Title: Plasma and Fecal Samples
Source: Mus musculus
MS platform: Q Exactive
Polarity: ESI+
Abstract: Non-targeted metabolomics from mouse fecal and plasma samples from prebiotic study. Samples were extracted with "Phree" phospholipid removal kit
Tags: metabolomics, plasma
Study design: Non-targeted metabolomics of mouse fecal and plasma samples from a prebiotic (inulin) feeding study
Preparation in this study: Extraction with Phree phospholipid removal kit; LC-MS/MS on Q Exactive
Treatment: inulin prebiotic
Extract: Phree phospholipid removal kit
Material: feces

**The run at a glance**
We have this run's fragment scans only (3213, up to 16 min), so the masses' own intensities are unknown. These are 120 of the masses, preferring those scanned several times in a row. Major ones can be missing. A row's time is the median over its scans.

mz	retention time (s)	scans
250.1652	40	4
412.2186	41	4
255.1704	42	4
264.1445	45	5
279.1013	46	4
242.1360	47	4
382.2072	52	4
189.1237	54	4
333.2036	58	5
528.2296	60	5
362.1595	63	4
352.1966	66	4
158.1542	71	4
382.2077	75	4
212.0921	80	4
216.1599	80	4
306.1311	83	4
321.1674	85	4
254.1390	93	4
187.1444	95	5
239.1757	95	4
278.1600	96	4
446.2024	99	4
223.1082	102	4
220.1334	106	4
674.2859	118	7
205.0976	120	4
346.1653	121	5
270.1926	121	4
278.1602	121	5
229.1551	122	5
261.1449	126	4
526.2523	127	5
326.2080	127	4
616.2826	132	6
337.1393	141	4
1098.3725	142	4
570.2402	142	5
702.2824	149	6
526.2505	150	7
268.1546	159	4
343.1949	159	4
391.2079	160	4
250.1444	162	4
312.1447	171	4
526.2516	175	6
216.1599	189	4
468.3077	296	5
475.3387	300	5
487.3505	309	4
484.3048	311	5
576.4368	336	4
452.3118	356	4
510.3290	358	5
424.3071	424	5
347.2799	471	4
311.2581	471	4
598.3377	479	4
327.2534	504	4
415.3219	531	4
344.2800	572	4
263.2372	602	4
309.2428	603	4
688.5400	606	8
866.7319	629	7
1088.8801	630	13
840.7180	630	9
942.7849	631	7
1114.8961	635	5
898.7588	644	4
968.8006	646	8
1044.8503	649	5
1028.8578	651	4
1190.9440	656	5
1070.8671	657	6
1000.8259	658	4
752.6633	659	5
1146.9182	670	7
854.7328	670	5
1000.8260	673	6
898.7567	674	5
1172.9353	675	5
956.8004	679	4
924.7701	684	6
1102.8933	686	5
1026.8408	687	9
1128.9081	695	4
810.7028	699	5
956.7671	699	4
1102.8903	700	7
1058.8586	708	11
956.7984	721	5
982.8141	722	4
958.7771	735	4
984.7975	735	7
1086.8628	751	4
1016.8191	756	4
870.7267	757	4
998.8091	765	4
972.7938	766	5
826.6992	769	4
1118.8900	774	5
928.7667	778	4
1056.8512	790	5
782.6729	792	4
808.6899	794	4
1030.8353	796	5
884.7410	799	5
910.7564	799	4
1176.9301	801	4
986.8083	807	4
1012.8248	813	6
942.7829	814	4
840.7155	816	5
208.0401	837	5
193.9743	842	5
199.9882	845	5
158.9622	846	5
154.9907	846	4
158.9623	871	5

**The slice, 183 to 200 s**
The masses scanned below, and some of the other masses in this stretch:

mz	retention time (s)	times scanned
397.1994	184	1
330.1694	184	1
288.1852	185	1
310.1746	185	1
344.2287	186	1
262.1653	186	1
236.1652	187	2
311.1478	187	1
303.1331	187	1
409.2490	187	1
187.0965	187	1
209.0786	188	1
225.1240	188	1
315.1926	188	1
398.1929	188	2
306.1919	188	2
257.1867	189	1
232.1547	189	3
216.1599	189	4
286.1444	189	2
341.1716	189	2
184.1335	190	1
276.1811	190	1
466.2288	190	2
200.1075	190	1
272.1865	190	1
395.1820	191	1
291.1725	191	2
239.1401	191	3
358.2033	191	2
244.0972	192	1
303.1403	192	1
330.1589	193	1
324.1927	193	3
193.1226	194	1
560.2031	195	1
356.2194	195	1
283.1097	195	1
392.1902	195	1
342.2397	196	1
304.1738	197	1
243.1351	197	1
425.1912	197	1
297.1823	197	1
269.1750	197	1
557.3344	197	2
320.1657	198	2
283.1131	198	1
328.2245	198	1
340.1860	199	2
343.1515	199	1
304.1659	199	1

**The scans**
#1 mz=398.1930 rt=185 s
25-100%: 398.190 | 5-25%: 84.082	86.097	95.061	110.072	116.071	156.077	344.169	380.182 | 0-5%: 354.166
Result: Tentative formulas, best first: C18H28N3O7+ 0.81. If right, neutral C18H27N3O7, [M+H]+. Assuming C18H28N3O7+: peaks explained: 380.182 C18H26N3O6+, 354.166 C16H24N3O6+, 156.077 C6H10N3O2+, 116.071 C5H10NO2+, 110.072 C5H8N3+, 95.061 C5H7N2+, 86.097 C5H12N+, 84.082 C5H10N+. Neutral losses: H2O to 380.182.

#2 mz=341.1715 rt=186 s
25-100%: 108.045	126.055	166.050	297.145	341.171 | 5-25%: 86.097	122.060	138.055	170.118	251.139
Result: Reads as metal adduct ion.

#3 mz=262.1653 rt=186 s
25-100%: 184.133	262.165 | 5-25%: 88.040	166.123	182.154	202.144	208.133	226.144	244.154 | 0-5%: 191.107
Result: Composition C12H24NO5+; not identified further.
Assigned peaks:
- 262.165 C12H24NO5+ (precursor)
- 244.154 C12H22NO4+
- 226.144 C12H20NO3+
- 208.133 C12H18NO2+
- 202.144 C10H20NO3+
- 184.133 C10H18NO2+
- 182.154 C11H20NO+
- 166.123 C10H16NO+
- 88.040 C3H6NO2+

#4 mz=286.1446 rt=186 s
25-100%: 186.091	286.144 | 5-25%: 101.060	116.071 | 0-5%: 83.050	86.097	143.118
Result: Composition C17H20NO3+; not identified further.
Assigned peaks:
- 286.144 C17H20NO3+ (precursor)
- 186.091 C12H12NO+
- 116.071 C5H10NO2+
- 101.060 C5H9O2+
- 83.050 C5H7O+

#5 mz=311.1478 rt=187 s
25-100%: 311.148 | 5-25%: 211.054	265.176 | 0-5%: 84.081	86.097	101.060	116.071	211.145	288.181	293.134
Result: Low-mass fragments fit 116.071 C5H10NO2+, 101.060 C5H9O2+, 86.097 C5H12N+, 84.081 C5H10N+. Often a marker: 86.097 (leucine or isoleucine immonium), 84.081 (lysine or pipecolate immonium); isomers are possible.

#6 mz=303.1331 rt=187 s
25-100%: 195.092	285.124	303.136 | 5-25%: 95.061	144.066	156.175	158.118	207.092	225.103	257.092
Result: Likely formula C16H18N2O4 ([M+H]+, ion C16H19N2O4+). A better scan would help confirm this.
Assigned peaks:
- 303.136 C16H19N2O4+ (precursor)
- 285.124 C16H17N2O3+
- 257.092 C14H13N2O3+
- 225.103 C14H13N2O+
- 207.092 C14H11N2+
- 195.092 C13H11N2+
- 144.066 C6H10NO3+
- 95.061 C5H7N2+
Possible structures for C16H18N2O4 [M+H]+ (probability):
- Aspergillspin B, OCC(O)C(O)CC(O)c1nccc2c1[nH]c1ccccc12: 43%
- not listed: 57%

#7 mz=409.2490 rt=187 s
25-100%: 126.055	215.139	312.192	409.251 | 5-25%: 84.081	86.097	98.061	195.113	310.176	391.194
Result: Low-mass fragments fit 126.055 C6H8NO2+, 98.061 C5H8NO+, 86.097 C5H12N+, 84.081 C5H10N+. Often a marker: 86.097 (leucine or isoleucine immonium); isomers are possible.

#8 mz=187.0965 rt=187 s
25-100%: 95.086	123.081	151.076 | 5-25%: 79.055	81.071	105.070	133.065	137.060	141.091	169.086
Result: Likely formula C9H14O4 ([M+H]+, ion C9H15O4+).
Assigned peaks:
- 169.086 C9H13O3+
- 151.076 C9H11O2+
- 141.091 C8H13O2+
- 137.060 C8H9O2+
- 133.065 C9H9O+
- 123.081 C8H11O+
- 105.070 C8H9+
- 95.086 C7H11+
- 81.071 C6H9+
- 79.055 C6H7+

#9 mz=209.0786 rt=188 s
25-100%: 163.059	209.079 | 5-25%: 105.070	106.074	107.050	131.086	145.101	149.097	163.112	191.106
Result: Elutes with scan 8, and the two masses fit one molecule, C9H14O4, as [M+H]+ there and [M+Na]+ here. So this ion is probably C9H14NaO4+.

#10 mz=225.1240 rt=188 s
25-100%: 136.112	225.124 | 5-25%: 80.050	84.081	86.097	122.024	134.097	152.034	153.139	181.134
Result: Likely formula C11H16N2O3 ([M+H]+, ion C11H17N2O3+).
Assigned peaks:
- 225.124 C11H17N2O3+ (precursor)
- 181.134 C10H17N2O+
- 153.139 C9H17N2+
- 152.034 C7H6NO3+
- 136.112 C9H14N+
- 134.097 C9H12N+
- 122.024 C6H4NO2+
- 86.097 C5H12N+
- 84.081 C5H10N+
- 80.050 C5H6N+
Possible structures for C11H16N2O3 [M+H]+ (probability):
- NCCCCCn1c(C=O)ccc1C(=O)O (in silico): 12%
- not listed: 88%

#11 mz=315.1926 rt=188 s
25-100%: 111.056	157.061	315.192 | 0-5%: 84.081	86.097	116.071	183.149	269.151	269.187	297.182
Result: Tentative composition C15H27N2O5+. A better scan would help confirm this.
Assigned peaks:
- 315.192 C15H27N2O5+ (precursor)
- 269.187 C14H25N2O3+
- 157.061 C6H9N2O3+
- 116.071 C5H10NO2+
- 111.056 C5H7N2O+
- 86.097 C5H12N+

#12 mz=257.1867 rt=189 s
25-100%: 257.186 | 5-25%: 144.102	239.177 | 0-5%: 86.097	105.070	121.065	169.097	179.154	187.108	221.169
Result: Formula only (level 4): C13H24N2O3, [M+H]+.
Assigned peaks:
- 257.186 C13H25N2O3+ (precursor)
- 239.177 C13H23N2O2+
- 187.108 C8H15N2O3+
- 179.154 C11H19N2+
- 169.097 C8H13N2O2+
- 144.102 C7H14NO2+
- 121.065 C8H9O+
- 105.070 C8H9+
- 86.097 C5H12N+

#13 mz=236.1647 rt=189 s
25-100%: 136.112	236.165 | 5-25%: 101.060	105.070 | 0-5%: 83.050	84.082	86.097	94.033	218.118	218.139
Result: Composition C14H22NO2+; not identified further.
Assigned peaks:
- 236.165 C14H22NO2+ (precursor)
- 136.112 C9H14N+
- 105.070 C8H9+
- 101.060 C5H9O2+
- 83.050 C5H7O+

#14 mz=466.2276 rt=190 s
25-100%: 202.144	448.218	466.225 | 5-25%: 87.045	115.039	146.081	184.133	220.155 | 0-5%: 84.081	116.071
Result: Neutral losses: H2O to 448.218. Low-mass fragments fit 146.081 C6H12NO3+, 115.039 C5H7O3+, 87.045 C4H7O2+.

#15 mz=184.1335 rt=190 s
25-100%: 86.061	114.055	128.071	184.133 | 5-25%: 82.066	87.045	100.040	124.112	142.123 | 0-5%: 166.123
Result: Composition C10H18NO2+; not identified further.
Assigned peaks:
- 184.133 C10H18NO2+ (precursor)
- 166.123 C10H16NO+
- 142.123 C8H16NO+
- 128.071 C6H10NO2+
- 124.112 C8H14N+
- 114.055 C5H8NO2+
- 100.040 C4H6NO2+
- 87.045 C4H7O2+
- 86.061 C4H8NO+
- 82.066 C5H8N+

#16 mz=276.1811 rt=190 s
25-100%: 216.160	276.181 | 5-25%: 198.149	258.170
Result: Likely formula C13H25NO5 ([M+H]+, ion C13H26NO5+).
Assigned peaks:
- 276.181 C13H26NO5+ (precursor)
- 258.170 C13H24NO4+
- 216.160 C11H22NO3+
- 198.149 C11H20NO2+

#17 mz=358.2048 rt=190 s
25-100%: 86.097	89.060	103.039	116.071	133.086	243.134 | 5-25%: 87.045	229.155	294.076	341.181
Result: Tentative formulas, best first: C18H32NO4S+ 0.74. Assuming C18H32NO4S+: fragment formulas: 116.071 C5H10NO2+, 103.039 C4H7O3+, 87.045 C4H7O2+, 86.097 C5H12N+.

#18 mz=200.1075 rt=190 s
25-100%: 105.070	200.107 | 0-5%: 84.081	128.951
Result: Composition C13H14NO+; not identified further.
Assigned peaks:
- 200.107 C13H14NO+ (precursor)
- 105.070 C8H9+
- 84.081 C5H10N+
Possible structures for C13H14NO [M]+ (probability):
- 1-(2-phenylethyl)pyridin-1-ium-3-ol, Oc1ccc[n+](CCc2ccccc2)c1: 15%
- 1-[(3-methylphenyl)methyl]pyridin-1-ium-3-ol, Cc1cccc(C[n+]2cccc(O)c2)c1: 14%
- 1-[(2-methylphenyl)methyl]pyridin-1-ium-3-ol, Cc1ccccc1C[n+]1cccc(O)c1: 4%
- not listed: 67%

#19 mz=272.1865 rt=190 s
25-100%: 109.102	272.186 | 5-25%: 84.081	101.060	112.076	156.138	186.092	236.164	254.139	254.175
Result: Tentative composition C14H26NO4+.
Assigned peaks:
- 272.186 C14H26NO4+ (precursor)
- 254.175 C14H24NO3+
- 236.164 C14H22NO2+
- 156.138 C9H18NO+
- 112.076 C6H10NO+
- 109.102 C8H13+
- 101.060 C5H9O2+
- 84.081 C5H10N+

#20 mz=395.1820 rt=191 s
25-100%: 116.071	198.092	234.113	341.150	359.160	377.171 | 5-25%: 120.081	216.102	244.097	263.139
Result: Likely formula C19H26N2O7 ([M+H]+, ion C19H27N2O7+).
Assigned peaks:
- 377.171 C19H25N2O6+
- 359.160 C19H23N2O5+
- 341.150 C19H21N2O4+
- 263.139 C14H19N2O3+
- 244.097 C14H14NO3+
- 234.113 C13H16NO3+
- 216.102 C13H14NO2+
- 198.092 C13H12NO+
- 120.081 C8H10N+
- 116.071 C5H10NO2+

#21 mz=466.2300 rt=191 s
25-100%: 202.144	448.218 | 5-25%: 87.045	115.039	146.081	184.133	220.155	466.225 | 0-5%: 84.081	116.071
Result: Tentative formulas, best first: C20H36NO11+ 0.64. If right, neutral C20H35NO11, [M+H]+. Assuming C20H36NO11+: assigned product ions: 448.218 C20H34NO10+, 220.155 C10H22NO4+, 202.144 C10H20NO3+, 184.133 C10H18NO2+, 146.081 C6H12NO3+, 116.071 C5H10NO2+, 115.039 C5H7O3+, 87.045 C4H7O2+, 84.081 C5H10N+.

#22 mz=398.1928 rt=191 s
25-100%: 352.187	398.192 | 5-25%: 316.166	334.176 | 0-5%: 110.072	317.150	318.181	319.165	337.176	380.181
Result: Tentative composition C18H28N3O7+.
Assigned peaks:
- 398.192 C18H28N3O7+ (precursor)
- 352.187 C17H26N3O5+
- 337.176 C17H25N2O5+
- 334.176 C17H24N3O4+
- 319.165 C17H23N2O4+
- 317.150 C17H21N2O4+
- 316.166 C17H22N3O3+
- 110.072 C5H8N3+

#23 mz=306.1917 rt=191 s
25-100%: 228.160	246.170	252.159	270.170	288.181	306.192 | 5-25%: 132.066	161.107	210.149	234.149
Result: Likely formula C14H27NO6 ([M+H]+, ion C14H28NO6+).
Assigned peaks:
- 306.192 C14H28NO6+ (precursor)
- 288.181 C14H26NO5+
- 270.170 C14H24NO4+
- 252.159 C14H22NO3+
- 246.170 C12H24NO4+
- 234.149 C14H20NO2+
- 228.160 C12H22NO3+
- 210.149 C12H20NO2+
- 132.066 C5H10NO3+

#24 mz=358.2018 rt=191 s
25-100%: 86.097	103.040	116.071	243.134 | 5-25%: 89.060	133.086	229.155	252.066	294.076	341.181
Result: Low-mass fragments fit 133.086 C6H13O3+, 116.071 C5H10NO2+, 103.040 C4H7O3+, 89.060 C4H9O2+, 86.097 C5H12N+. Often a marker: 133.086 (polyethylene glycol unit), 89.060 (polyethylene glycol unit), 86.097 (leucine or isoleucine immonium); isomers are possible.

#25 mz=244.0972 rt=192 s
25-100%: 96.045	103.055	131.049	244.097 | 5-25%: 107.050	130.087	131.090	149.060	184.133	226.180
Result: Composition C14H14NO3+; not identified further.
Assigned peaks:
- 244.097 C14H14NO3+ (precursor)
- 149.060 C9H9O2+
- 131.049 C9H7O+
- 107.050 C7H7O+
- 103.055 C8H7+
- 96.045 C5H6NO+

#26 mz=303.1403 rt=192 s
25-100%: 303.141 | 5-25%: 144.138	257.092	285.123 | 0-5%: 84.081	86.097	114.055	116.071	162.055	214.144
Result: Low-mass fragments fit 86.097 C5H12N+, 84.081 C5H10N+. Often a marker: 86.097 (leucine or isoleucine immonium), 84.081 (lysine or pipecolate immonium); isomers are possible.

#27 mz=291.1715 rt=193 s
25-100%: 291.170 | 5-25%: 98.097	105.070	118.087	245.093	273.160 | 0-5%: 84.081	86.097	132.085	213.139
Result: Likely formula C16H22N2O3 ([M+H]+, ion C16H23N2O3+).
Assigned peaks:
- 291.170 C16H23N2O3+ (precursor)
- 273.160 C16H21N2O2+
- 213.139 C14H17N2+
- 118.087 C5H12NO2+
- 105.070 C8H9+
- 98.097 C6H12N+
- 86.097 C5H12N+
- 84.081 C5H10N+

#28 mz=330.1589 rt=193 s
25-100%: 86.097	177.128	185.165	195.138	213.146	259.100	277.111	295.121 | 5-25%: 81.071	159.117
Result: Neutral losses: H2O + NH3 to 295.121. Low-mass fragments fit 159.117 C12H15+, 86.097 C5H12N+, 81.071 C6H9+. Often a marker: 86.097 (leucine or isoleucine immonium); isomers are possible.

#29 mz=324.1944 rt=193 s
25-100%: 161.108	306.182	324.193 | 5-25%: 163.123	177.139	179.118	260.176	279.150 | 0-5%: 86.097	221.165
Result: Low-mass fragments fit 163.123 C10H15N2+, 161.108 C10H13N2+.

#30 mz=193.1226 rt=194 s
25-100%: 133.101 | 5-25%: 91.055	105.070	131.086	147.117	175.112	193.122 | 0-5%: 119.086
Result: Composition C12H17O2+; not identified further. May be an in-source fragment.
Assigned peaks:
- 193.122 C12H17O2+ (precursor)
- 175.112 C12H15O+
- 147.117 C11H15+
- 133.101 C10H13+
- 131.086 C10H11+
- 105.070 C8H9+
- 91.055 C7H7+

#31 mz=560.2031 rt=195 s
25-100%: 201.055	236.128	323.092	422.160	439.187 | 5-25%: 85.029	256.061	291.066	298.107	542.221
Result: Low-mass fragments fit 85.029 C4H5O2+.

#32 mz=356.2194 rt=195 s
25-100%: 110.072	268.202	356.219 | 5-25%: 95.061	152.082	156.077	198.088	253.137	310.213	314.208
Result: Tentative composition C17H30N3O5+.
Assigned peaks:
- 356.219 C17H30N3O5+ (precursor)
- 314.208 C15H28N3O4+
- 310.213 C16H28N3O3+
- 268.202 C14H26N3O2+
- 198.088 C8H12N3O3+
- 156.077 C6H10N3O2+
- 152.082 C7H10N3O+
- 110.072 C5H8N3+
- 95.061 C5H7N2+
Possible structures for C17H29N3O5 [M+H]+ (probability):
- N(alpha)-acetyl-N(tele)-(1,4-dihydroxynonan-3-yl)-histidine, CCCCCC(O)C(CCO)n1cnc(CC(NC(C)=O)C(=O)O)c1: 41%
- not listed: 59%

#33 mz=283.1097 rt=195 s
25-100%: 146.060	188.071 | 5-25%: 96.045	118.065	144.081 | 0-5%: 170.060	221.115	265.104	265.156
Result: Composition C16H15N2O3+; not identified further.
Assigned peaks:
- 188.071 C11H10NO2+
- 146.060 C9H8NO+
- 144.081 C10H10N+
- 118.065 C8H8N+
- 96.045 C5H6NO+
Possible structures for C16H15N2O3 [M]+ (probability):
- O=C(O)C(Cc1c[nH]c2ccccc12)[n+]1cccc(O)c1 (in silico): 23%
- not listed: 77%

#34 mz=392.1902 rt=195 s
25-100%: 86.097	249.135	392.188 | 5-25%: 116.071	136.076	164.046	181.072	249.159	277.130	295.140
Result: Tentative composition C17H30NO9+. A better scan would help confirm this.
Assigned peaks:
- 392.188 C17H30NO9+ (precursor)
- 295.140 C12H23O8+
- 277.130 C12H21O7+
- 249.135 C11H21O6+

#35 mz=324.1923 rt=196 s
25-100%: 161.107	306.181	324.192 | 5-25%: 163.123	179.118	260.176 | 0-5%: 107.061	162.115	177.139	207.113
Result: Tentative composition C16H26N3O4+. A better scan would help confirm this.
Assigned peaks:
- 324.192 C16H26N3O4+ (precursor)
- 306.181 C16H24N3O3+
- 260.176 C15H22N3O+
- 179.118 C10H15N2O+
- 163.123 C10H15N2+
- 161.107 C10H13N2+

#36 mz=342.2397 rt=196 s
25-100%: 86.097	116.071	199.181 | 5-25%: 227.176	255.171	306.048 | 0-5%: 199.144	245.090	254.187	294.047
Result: [M+H]+ of C17H31N3O4; a weak lead is Ile-Ile-Pro, CCC(C)C(N)C(=O)NC(C(=O)N1CCCC1C(=O)O)C(C)CC or something close to it.
Assigned peaks:
- 255.171 C13H23N2O3+
- 254.187 C13H24N3O2+
- 227.176 C12H23N2O2+
- 199.181 C11H23N2O+
- 116.071 C5H10NO2+
- 86.097 C5H12N+
Possible structures for C17H31N3O4 [M+H]+ (probability):
- Ile-Ile-Pro, CCC(C)C(N)C(=O)NC(C(=O)N1CCCC1C(=O)O)C(C)CC: 25%
- Ile-Leu-Pro, CCC(C)C(N)C(=O)NC(CC(C)C)C(=O)N1CCCC1C(=O)O: 8%
- Leu-Ile-Pro, CCC(C)C(NC(=O)C(N)CC(C)C)C(=O)N1CCCC1C(=O)O: 5%
- Leu-Leu-Pro, CC(C)CC(N)C(=O)NC(CC(C)C)C(=O)N1CCCC1C(=O)O: 5%
- not listed: 57%

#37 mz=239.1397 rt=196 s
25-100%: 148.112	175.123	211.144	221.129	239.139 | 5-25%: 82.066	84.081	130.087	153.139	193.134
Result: Tentative composition C12H19N2O3+.
Assigned peaks:
- 239.139 C12H19N2O3+ (precursor)
- 221.129 C12H17N2O2+
- 211.144 C11H19N2O2+
- 193.134 C11H17N2O+
- 175.123 C11H15N2+
- 153.139 C9H17N2+
- 148.112 C10H14N+
- 130.087 C6H12NO2+
- 84.081 C5H10N+
- 82.066 C5H8N+

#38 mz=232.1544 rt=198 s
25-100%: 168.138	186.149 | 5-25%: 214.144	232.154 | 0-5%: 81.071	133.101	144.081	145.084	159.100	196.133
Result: Composition C11H22NO4+; not identified further. Likely class: Carboxylic acids and derivatives.
Assigned peaks:
- 232.154 C11H22NO4+ (precursor)
- 214.144 C11H20NO3+
- 196.133 C11H18NO2+
- 186.149 C10H20NO2+
- 168.138 C10H18NO+

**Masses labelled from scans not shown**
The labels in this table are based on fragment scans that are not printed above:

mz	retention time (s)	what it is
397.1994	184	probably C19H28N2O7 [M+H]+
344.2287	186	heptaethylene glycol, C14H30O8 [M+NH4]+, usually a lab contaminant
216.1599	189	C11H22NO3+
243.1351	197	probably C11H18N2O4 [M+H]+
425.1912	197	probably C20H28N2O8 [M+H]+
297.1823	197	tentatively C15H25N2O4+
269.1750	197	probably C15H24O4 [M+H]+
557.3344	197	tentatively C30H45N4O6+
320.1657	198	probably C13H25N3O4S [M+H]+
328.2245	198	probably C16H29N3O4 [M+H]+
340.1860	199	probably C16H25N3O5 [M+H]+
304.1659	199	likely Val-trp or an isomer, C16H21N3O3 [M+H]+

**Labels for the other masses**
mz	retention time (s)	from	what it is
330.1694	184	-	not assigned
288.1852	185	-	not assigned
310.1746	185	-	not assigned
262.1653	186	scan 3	C12H24NO5+
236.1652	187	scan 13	C14H22NO2+
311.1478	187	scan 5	not assigned
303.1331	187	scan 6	probably C16H18N2O4 [M+H]+
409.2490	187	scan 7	not assigned
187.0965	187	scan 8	probably C9H14O4 [M+H]+
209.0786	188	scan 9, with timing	probably [M+Na]+ of the molecule that gives 187.0965 (C9H14O4)
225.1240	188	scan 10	probably C11H16N2O3 [M+H]+
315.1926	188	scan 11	tentatively C15H27N2O5+
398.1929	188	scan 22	tentatively C18H28N3O7+
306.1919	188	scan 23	probably C14H27NO6 [M+H]+
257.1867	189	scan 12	probably C13H24N2O3 [M+H]+
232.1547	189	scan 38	C11H22NO4+
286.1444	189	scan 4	C17H20NO3+
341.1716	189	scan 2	probably a metal adduct ion
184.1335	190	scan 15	C10H18NO2+
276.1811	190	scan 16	probably C13H25NO5 [M+H]+
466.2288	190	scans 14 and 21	not assigned
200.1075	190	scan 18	C13H14NO+
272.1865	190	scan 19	tentatively C14H26NO4+
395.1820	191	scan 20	probably C19H26N2O7 [M+H]+
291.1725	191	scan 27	probably C16H22N2O3 [M+H]+
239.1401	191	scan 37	tentatively C12H19N2O3+
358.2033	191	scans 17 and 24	not assigned
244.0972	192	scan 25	C14H14NO3+
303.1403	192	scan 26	not assigned
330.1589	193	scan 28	not assigned
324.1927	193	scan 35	tentatively C16H26N3O4+
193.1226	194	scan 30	C12H17O2+
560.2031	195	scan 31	not assigned
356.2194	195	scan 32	tentatively C17H30N3O5+
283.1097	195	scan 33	C16H15N2O3+
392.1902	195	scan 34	tentatively C17H30NO9+
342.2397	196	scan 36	tentatively Ile-Ile-Pro or an isomer, C17H31N3O4 [M+H]+
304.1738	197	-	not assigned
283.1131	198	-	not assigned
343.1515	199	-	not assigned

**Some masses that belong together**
- At 187 s, 2 masses probably come from one molecule, C9H14O4: 187.0965 [M+H]+ and 209.0786 [M+Na]+.